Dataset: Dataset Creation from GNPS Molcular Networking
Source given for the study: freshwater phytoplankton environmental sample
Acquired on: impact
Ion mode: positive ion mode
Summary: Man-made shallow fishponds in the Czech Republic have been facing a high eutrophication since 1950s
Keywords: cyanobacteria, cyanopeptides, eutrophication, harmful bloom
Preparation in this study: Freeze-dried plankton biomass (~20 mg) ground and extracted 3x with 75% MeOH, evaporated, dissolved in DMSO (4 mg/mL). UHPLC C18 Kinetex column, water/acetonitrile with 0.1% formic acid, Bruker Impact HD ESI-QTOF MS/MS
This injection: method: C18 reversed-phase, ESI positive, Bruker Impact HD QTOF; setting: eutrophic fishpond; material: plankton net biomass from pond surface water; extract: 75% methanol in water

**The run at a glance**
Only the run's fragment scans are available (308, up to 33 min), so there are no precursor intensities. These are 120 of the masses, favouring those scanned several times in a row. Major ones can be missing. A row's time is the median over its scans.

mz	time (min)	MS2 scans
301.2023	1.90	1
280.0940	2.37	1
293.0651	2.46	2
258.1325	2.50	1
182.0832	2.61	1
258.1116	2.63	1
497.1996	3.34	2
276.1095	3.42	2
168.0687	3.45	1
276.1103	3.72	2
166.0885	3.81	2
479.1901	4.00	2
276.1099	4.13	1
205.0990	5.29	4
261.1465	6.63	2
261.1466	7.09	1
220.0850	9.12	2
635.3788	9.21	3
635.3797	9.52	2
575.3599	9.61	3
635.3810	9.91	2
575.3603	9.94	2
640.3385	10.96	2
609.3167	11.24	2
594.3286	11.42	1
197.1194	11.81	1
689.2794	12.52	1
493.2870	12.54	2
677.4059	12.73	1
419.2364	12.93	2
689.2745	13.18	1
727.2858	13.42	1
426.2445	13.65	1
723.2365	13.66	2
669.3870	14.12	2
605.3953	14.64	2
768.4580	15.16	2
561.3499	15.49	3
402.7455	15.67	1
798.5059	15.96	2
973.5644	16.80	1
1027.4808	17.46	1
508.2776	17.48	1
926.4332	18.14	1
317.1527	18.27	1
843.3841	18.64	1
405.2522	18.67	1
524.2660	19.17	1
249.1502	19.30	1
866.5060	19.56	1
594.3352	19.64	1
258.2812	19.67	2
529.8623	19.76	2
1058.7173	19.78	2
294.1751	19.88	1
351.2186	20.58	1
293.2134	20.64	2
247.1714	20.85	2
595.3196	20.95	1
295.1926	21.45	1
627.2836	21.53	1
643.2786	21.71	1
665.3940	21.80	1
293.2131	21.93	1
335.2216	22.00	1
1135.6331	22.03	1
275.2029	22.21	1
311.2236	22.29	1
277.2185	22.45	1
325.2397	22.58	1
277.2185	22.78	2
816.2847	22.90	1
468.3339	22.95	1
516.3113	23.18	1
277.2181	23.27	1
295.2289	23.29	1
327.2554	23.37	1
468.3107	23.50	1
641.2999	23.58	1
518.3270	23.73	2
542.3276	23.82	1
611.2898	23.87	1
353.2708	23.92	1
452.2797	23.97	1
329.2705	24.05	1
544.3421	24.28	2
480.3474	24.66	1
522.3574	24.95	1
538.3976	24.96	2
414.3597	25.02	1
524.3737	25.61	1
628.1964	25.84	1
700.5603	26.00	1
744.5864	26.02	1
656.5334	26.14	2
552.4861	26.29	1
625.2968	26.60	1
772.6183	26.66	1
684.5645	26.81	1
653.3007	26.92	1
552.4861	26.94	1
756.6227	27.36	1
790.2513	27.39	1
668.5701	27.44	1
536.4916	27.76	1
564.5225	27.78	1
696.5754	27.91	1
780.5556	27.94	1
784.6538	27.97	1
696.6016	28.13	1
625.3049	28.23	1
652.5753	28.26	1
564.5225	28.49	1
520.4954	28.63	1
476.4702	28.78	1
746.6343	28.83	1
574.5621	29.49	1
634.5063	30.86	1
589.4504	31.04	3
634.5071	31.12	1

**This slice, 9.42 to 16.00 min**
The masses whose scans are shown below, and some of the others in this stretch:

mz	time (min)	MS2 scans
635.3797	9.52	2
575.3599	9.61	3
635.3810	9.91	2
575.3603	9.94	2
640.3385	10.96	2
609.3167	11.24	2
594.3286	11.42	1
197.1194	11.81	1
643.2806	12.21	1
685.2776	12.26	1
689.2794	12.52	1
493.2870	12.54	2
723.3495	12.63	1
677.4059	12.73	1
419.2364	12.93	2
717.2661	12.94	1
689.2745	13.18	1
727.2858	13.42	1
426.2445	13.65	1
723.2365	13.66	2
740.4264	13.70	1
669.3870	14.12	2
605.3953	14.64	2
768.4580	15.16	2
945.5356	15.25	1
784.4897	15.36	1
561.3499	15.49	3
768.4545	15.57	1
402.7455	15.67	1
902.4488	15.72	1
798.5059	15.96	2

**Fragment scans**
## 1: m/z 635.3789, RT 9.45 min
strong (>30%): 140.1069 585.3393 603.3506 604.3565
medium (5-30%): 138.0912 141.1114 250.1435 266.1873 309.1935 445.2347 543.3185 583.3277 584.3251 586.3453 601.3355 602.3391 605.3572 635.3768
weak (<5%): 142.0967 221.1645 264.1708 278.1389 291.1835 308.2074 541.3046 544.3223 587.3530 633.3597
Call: Ion formula probably C31H51N6O8+.
Peak formulas, by exact mass:
  635.3768: C31H51N6O8+ precursor
  603.3506: C30H47N6O7+ loss of CH4O
  601.3355: C30H45N6O7+
  585.3393: C30H45N6O6+
  543.3185: C29H43N4O6+ loss of C2H8N2O2
  264.1708: C14H22N3O2+
  250.1435: C14H20NO3+
  140.1069: C8H14NO+
  138.0912: C8H12NO+

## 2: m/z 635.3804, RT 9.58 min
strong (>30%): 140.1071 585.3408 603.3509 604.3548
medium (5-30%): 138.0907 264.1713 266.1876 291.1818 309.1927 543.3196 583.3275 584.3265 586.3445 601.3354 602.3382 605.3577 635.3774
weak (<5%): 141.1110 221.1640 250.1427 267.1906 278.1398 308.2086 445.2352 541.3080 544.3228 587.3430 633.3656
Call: Ion formula probably C31H51N6O8+.
Peak formulas, by exact mass:
  635.3774: C31H51N6O8+ precursor
  603.3509: C30H47N6O7+ loss of CH4O
  601.3354: C30H45N6O7+
  585.3408: C30H45N6O6+
  543.3196: C29H43N4O6+ loss of C2H8N2O2
  309.1927: C15H25N4O3+
  291.1818: C15H23N4O2+
  266.1876: C16H26O3+•
  264.1713: C14H22N3O2+
  250.1427: C14H20NO3+
  140.1071: C8H14NO+
  138.0907: C8H12NO+

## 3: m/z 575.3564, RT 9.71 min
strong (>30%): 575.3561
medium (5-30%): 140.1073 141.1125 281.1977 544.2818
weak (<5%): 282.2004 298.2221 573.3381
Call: Ion formula probably C29H47N6O6+. This scan alone may not settle the call.
Peak formulas, by exact mass:
  575.3561: C29H47N6O6+ precursor
  298.2221: C14H28N5O2+
  281.1977: C14H25N4O2+
  140.1073: C8H14NO+

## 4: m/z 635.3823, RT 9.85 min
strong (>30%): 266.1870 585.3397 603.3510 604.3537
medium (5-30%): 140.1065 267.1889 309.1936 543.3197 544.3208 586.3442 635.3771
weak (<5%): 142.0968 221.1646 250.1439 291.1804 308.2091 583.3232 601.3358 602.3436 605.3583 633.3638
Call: Ion formula probably C31H51N6O8+.
Peak formulas, by exact mass:
  635.3771: C31H51N6O8+ precursor
  603.3510: C30H47N6O7+ loss of CH4O
  585.3397: C30H45N6O6+
  543.3197: C29H43N4O6+ loss of C2H8N2O2
  266.1870: C14H24N3O2+
  221.1646: C13H21N2O+
  140.1065: C8H14NO+

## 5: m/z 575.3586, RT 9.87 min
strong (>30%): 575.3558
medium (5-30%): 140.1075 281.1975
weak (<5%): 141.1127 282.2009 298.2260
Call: Ion formula probably C29H47N6O6+.
Peak formulas, by exact mass:
  575.3558: C29H47N6O6+ precursor
  298.2260: C19H28N3+
  281.1975: C14H25N4O2+
  140.1075: C8H14NO+

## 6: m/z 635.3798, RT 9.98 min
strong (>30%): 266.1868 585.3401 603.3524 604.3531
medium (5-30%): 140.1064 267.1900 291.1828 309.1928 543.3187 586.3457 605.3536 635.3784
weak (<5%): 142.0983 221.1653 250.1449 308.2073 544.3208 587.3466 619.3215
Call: Ion formula probably C31H51N6O8+.
Peak formulas, by exact mass:
  635.3784: C31H51N6O8+ precursor
  603.3524: C30H47N6O7+ loss of CH4O
  585.3401: C30H45N6O6+
  543.3187: C29H43N4O6+ loss of C2H8N2O2
  309.1928: C15H25N4O3+
  266.1868: C14H24N3O2+
  140.1064: C8H14NO+

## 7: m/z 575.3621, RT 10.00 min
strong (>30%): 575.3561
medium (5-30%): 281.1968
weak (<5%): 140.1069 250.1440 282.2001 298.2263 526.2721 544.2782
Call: Ion formula probably C29H47N6O6+. This scan alone may not settle the call.
Peak formulas, by exact mass:
  575.3561: C29H47N6O6+ precursor
  298.2263: C19H28N3+
  250.1440: C14H20NO3+
  140.1069: C8H14NO+

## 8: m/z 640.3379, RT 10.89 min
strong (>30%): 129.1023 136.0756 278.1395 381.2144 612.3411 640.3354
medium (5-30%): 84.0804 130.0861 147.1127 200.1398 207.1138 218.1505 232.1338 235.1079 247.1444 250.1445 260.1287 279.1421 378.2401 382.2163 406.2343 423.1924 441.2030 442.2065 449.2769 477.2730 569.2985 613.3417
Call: Likely formula C33H45N5O8 ([M+H]+, ion C33H46N5O8+). Class: Peptidomimetics.
Candidates for C33H45N5O8 [M+H]+, with the chance of each:
  CC(C)CC1OC(=O)C(CCCCN)NC(=O)C(C)NC(=O)C(Cc2ccc(O)cc2)NC(=O)C(Cc2ccc(O)cc2)NC1=O (in silico): 23%
  something else: 77%
Peak formulas, by exact mass:
  640.3354: C33H46N5O8+ precursor
  612.3411: C32H46N5O7+ loss of CO
  569.2985: C30H41N4O7+ loss of C3H5NO
  477.2730: C29H37N2O4+
  441.2030: C24H29N2O6+
  423.1924: C24H27N2O5+
  406.2343: C21H32N3O5+
  260.1287: C15H18NO3+
  250.1445: C14H20NO3+
  247.1444: C14H19N2O2+
  235.1079: C12H15N2O3+
  232.1338: C14H18NO2+
  218.1505: C9H20N3O3+
  200.1398: C9H18N3O2+
  147.1127: C6H15N2O2+
  136.0756: C8H10NO+
  130.0861: C6H12NO2+
  129.1023: C6H13N2O+
  84.0804: C5H10N+

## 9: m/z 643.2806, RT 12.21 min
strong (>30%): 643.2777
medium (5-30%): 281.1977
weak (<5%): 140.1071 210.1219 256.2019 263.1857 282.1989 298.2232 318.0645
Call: Ion formula probably C29H45Cl2N6O6+.
Candidates for C29H44Cl2N6O6 [M+H]+, with the chance of each:
  Aeruginosin KY642, CCC(C)C(NC(=O)C(O)Cc1cc(Cl)c(O)c(Cl)c1)C(=O)N1C(C(=O)NCCCCN=C(N)N)CC2CCC(O)CC21: 11%
  CC(C)CC(NC(=O)C(O)Cc1cc(Cl)c(O)c(Cl)c1)C(=O)N1C(C(=O)NCCCCN=C(N)N)CC2CCC(O)CC21: 4%
  something else: 85%
Peak formulas, by exact mass:
  643.2777: C29H45Cl2N6O6+ precursor
  298.2232: C14H28N5O2+
  256.2019: C13H26N3O2+
  140.1071: C8H14NO+

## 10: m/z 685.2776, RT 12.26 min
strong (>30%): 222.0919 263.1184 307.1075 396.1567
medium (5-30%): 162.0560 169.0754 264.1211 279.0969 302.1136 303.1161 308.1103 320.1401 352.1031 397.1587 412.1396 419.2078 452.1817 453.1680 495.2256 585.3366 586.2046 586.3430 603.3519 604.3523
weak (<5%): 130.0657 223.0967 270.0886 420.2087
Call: Formula only (level 4): C36H39F3N2O8, [M+H]+.
Peak formulas, by exact mass:
  452.1817: C27H25F3NO2+
  352.1031: C16H18NO8+
  302.1136: C18H15F3N+
  169.0754: C11H9N2+
  162.0560: C6H9FNO3+

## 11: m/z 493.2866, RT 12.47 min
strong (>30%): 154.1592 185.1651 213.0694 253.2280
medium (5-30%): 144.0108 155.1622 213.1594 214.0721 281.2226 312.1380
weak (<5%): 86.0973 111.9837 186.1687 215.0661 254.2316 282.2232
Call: Small ions: 154.1592 C10H20N+. Candidate ion formulas, none certain: C25H41N4O4S+ 0.11. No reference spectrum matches.

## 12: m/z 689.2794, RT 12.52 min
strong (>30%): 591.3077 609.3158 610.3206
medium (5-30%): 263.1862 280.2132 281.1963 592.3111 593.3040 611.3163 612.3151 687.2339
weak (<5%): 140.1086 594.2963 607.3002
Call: Tentatively Aeruginosin 98A, CCC(C)C(NC(=O)C(O)Cc1ccc(O)c(Cl)c1)C(=O)N1C(C(=O)NCCCCNC(=N)N)CC2CCC(OS(=O)(=O)O)CC21 or a related isomer (C29H45ClN6O9S, [M+H]+). Class: Carboxylic acids and derivatives.
Peak formulas, by exact mass:
  609.3158: C29H46ClN6O6+ loss of SO3
  607.3002: C29H44ClN6O6+ loss of H2O3S
  594.2963: C28H44N5O7S+ loss of CH2ClNO2

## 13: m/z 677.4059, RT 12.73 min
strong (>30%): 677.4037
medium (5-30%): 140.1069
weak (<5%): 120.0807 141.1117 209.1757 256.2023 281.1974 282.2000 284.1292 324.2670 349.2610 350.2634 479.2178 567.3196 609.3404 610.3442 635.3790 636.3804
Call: Likely formula C37H52N6O6 ([M+H]+, ion C37H53N6O6+). Class: Carboxylic acids and derivatives.
Candidates for C37H52N6O6 [M+H]+, with the chance of each:
  Aeruginosin KB676, CC(C)=CCN(CCCCNC(=O)C1CC2CCC(O)CC2N1C(=O)C(Cc1ccccc1)NC(=O)C(O)Cc1ccc(O)cc1)C(=N)N: 48%
  something else: 52%
Peak formulas, by exact mass:
  677.4037: C37H53N6O6+ precursor
  635.3790: C36H51N4O6+ loss of CH2N2
  609.3404: C32H45N6O6+ loss of C5H8
  479.2178: C27H31N2O6+
  324.2670: C23H34N+
  284.1292: C17H18NO3+
  281.1974: C14H25N4O2+
  256.2023: C13H26N3O2+
  209.1757: C11H21N4+
  140.1069: C8H14NO+
  120.0807: C8H10N+

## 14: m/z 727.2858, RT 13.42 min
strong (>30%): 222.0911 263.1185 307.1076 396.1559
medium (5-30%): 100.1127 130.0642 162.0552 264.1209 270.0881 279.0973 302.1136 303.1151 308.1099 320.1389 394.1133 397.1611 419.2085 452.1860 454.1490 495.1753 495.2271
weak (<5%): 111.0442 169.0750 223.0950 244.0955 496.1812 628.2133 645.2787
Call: Small ions: 130.0642 C9H8N+, 100.1127 C6H14N+. Formula: undetermined. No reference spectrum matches.

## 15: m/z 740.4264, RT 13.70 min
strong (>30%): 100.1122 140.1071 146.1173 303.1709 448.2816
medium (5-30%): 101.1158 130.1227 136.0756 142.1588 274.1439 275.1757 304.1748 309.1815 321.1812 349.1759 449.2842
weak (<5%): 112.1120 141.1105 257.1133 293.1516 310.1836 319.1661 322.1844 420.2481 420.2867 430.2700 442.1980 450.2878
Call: Likely formula C39H57N5O9 ([M+H]+, ion C39H58N5O9+). Class: Peptidomimetics.
Candidates for C39H57N5O9 [M+H]+, with the chance of each:
  CCCCCC(N)C(O)C(=O)NC(Cc1ccc(O)cc1)C(=O)N(C)C(CC(C)C)C(=O)N1CCCC1C(=O)NC(Cc1ccc(O)cc1)C(=O)OC (in silico): 10%
  something else: 90%
Peak formulas, by exact mass:
  430.2700: C24H36N3O4+
  349.1759: C18H25N2O5+
  321.1812: C17H25N2O4+
  309.1815: C16H25N2O4+
  303.1709: C17H23N2O3+
  275.1757: C16H23N2O2+
  274.1439: C16H20NO3+
  146.1173: C7H16NO2+
  142.1588: C9H20N+
  140.1071: C8H14NO+
  136.0756: C8H10NO+
  130.1227: C7H16NO+
  100.1122: C6H14N+

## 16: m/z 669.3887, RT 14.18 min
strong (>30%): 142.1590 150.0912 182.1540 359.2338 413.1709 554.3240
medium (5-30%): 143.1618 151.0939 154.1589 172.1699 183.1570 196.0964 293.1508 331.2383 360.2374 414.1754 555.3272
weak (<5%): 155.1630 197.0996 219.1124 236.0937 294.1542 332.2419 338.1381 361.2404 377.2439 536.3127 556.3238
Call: Small ions: 172.1699 C10H22NO+, 154.1589 C10H20N+, 150.0912 C9H12NO+, 142.1590 C9H20N+. Formula: undetermined. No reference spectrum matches.

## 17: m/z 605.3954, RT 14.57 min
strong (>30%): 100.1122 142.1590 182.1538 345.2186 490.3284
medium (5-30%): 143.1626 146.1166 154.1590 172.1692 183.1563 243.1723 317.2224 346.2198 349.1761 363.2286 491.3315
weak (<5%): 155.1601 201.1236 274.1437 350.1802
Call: Likely formula C32H52N4O7 ([M+H]+, ion C32H53N4O7+). Class: Peptidomimetics.
Candidates for C32H52N4O7 [M+H]+, with the chance of each:
  Microginin KR604, CCCCCCCC(NC)C(O)C(=O)NC(Cc1ccc(O)cc1)C(=O)N(C)C(CC(C)C)C(=O)N1CCCC1C(=O)O: 48%
  something else: 52%
Peak formulas, by exact mass:
  490.3284: C27H44N3O5+
  363.2286: C20H31N2O4+
  349.1761: C18H25N2O5+
  345.2186: C20H29N2O3+
  317.2224: C19H29N2O2+
  274.1437: C16H20NO3+
  182.1538: C11H20NO+
  172.1692: C10H22NO+
  154.1590: C10H20N+
  146.1166: C7H16NO2+
  142.1590: C9H20N+
  100.1122: C6H14N+

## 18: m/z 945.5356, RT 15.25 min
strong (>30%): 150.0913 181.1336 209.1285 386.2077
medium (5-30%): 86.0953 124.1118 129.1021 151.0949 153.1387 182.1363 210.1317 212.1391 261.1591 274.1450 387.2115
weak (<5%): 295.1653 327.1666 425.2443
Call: Ion formula C46H73N8O13+; adduct and structure open. Class: Peptidomimetics.
Peak formulas, by exact mass:
  274.1450: C16H20NO3+
  261.1591: C15H21N2O2+
  212.1391: C10H18N3O2+
  209.1285: C11H17N2O2+
  181.1336: C10H17N2O+
  153.1387: C9H17N2+
  150.0913: C9H12NO+
  129.1021: C6H13N2O+
  124.1118: C8H14N+

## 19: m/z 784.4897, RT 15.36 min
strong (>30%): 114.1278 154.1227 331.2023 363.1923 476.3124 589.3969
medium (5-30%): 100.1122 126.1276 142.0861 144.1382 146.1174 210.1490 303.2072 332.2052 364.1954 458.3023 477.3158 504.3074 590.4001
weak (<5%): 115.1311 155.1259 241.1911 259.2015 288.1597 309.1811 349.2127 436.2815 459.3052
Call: Small ions: 154.1227 C9H16NO+, 146.1174 C7H16NO2+, 144.1382 C8H18NO+, 126.1276 C8H16N+, 114.1278 C7H16N+, 100.1122 C6H14N+. Formula: undetermined. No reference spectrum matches.

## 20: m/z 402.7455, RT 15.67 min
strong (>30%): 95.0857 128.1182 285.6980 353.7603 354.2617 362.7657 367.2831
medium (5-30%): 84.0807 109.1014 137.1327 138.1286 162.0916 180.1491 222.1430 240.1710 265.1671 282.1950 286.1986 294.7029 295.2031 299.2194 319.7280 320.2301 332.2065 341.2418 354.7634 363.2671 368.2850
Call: Small ions: 137.1327 C10H17+, 109.1014 C8H13+, 95.0857 C7H11+, 84.0807 C5H10N+. Formula: undetermined. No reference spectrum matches.

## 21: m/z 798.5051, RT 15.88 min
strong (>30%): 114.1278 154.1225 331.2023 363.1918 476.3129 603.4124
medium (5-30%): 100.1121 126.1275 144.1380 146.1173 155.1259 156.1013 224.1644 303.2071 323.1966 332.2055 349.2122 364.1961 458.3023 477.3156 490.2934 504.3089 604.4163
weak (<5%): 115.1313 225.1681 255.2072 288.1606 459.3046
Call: Small ions: 154.1225 C9H16NO+, 126.1275 C8H16N+, 114.1278 C7H16N+, 100.1121 C6H14N+. Formula: undetermined. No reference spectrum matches.

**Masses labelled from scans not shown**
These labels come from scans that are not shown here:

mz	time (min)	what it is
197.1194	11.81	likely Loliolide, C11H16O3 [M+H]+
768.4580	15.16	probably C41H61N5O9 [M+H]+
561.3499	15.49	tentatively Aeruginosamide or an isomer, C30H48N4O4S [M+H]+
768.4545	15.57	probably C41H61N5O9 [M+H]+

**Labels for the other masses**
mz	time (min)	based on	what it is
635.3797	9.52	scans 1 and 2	tentatively C31H51N6O8+
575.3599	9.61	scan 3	tentatively C29H47N6O6+
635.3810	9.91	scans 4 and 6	tentatively C31H51N6O8+
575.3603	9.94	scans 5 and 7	tentatively C29H47N6O6+
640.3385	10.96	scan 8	probably C33H45N5O8 [M+H]+
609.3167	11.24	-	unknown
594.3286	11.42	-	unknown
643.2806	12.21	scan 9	tentatively C29H45Cl2N6O6+
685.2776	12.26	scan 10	probably C36H39F3N2O8 [M+H]+
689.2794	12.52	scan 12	tentatively Aeruginosin 98A or an isomer, C29H45ClN6O9S [M+H]+
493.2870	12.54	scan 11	unknown
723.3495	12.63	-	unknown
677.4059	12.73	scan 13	probably C37H52N6O6 [M+H]+
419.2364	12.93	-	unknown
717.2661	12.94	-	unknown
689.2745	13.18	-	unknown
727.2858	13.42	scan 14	unknown
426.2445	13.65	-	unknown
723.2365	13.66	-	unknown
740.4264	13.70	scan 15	probably C39H57N5O9 [M+H]+
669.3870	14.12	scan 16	unknown
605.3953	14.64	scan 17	probably C32H52N4O7 [M+H]+
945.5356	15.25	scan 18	C46H73N8O13+
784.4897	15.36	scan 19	unknown
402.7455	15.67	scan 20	unknown
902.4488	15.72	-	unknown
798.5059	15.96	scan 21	unknown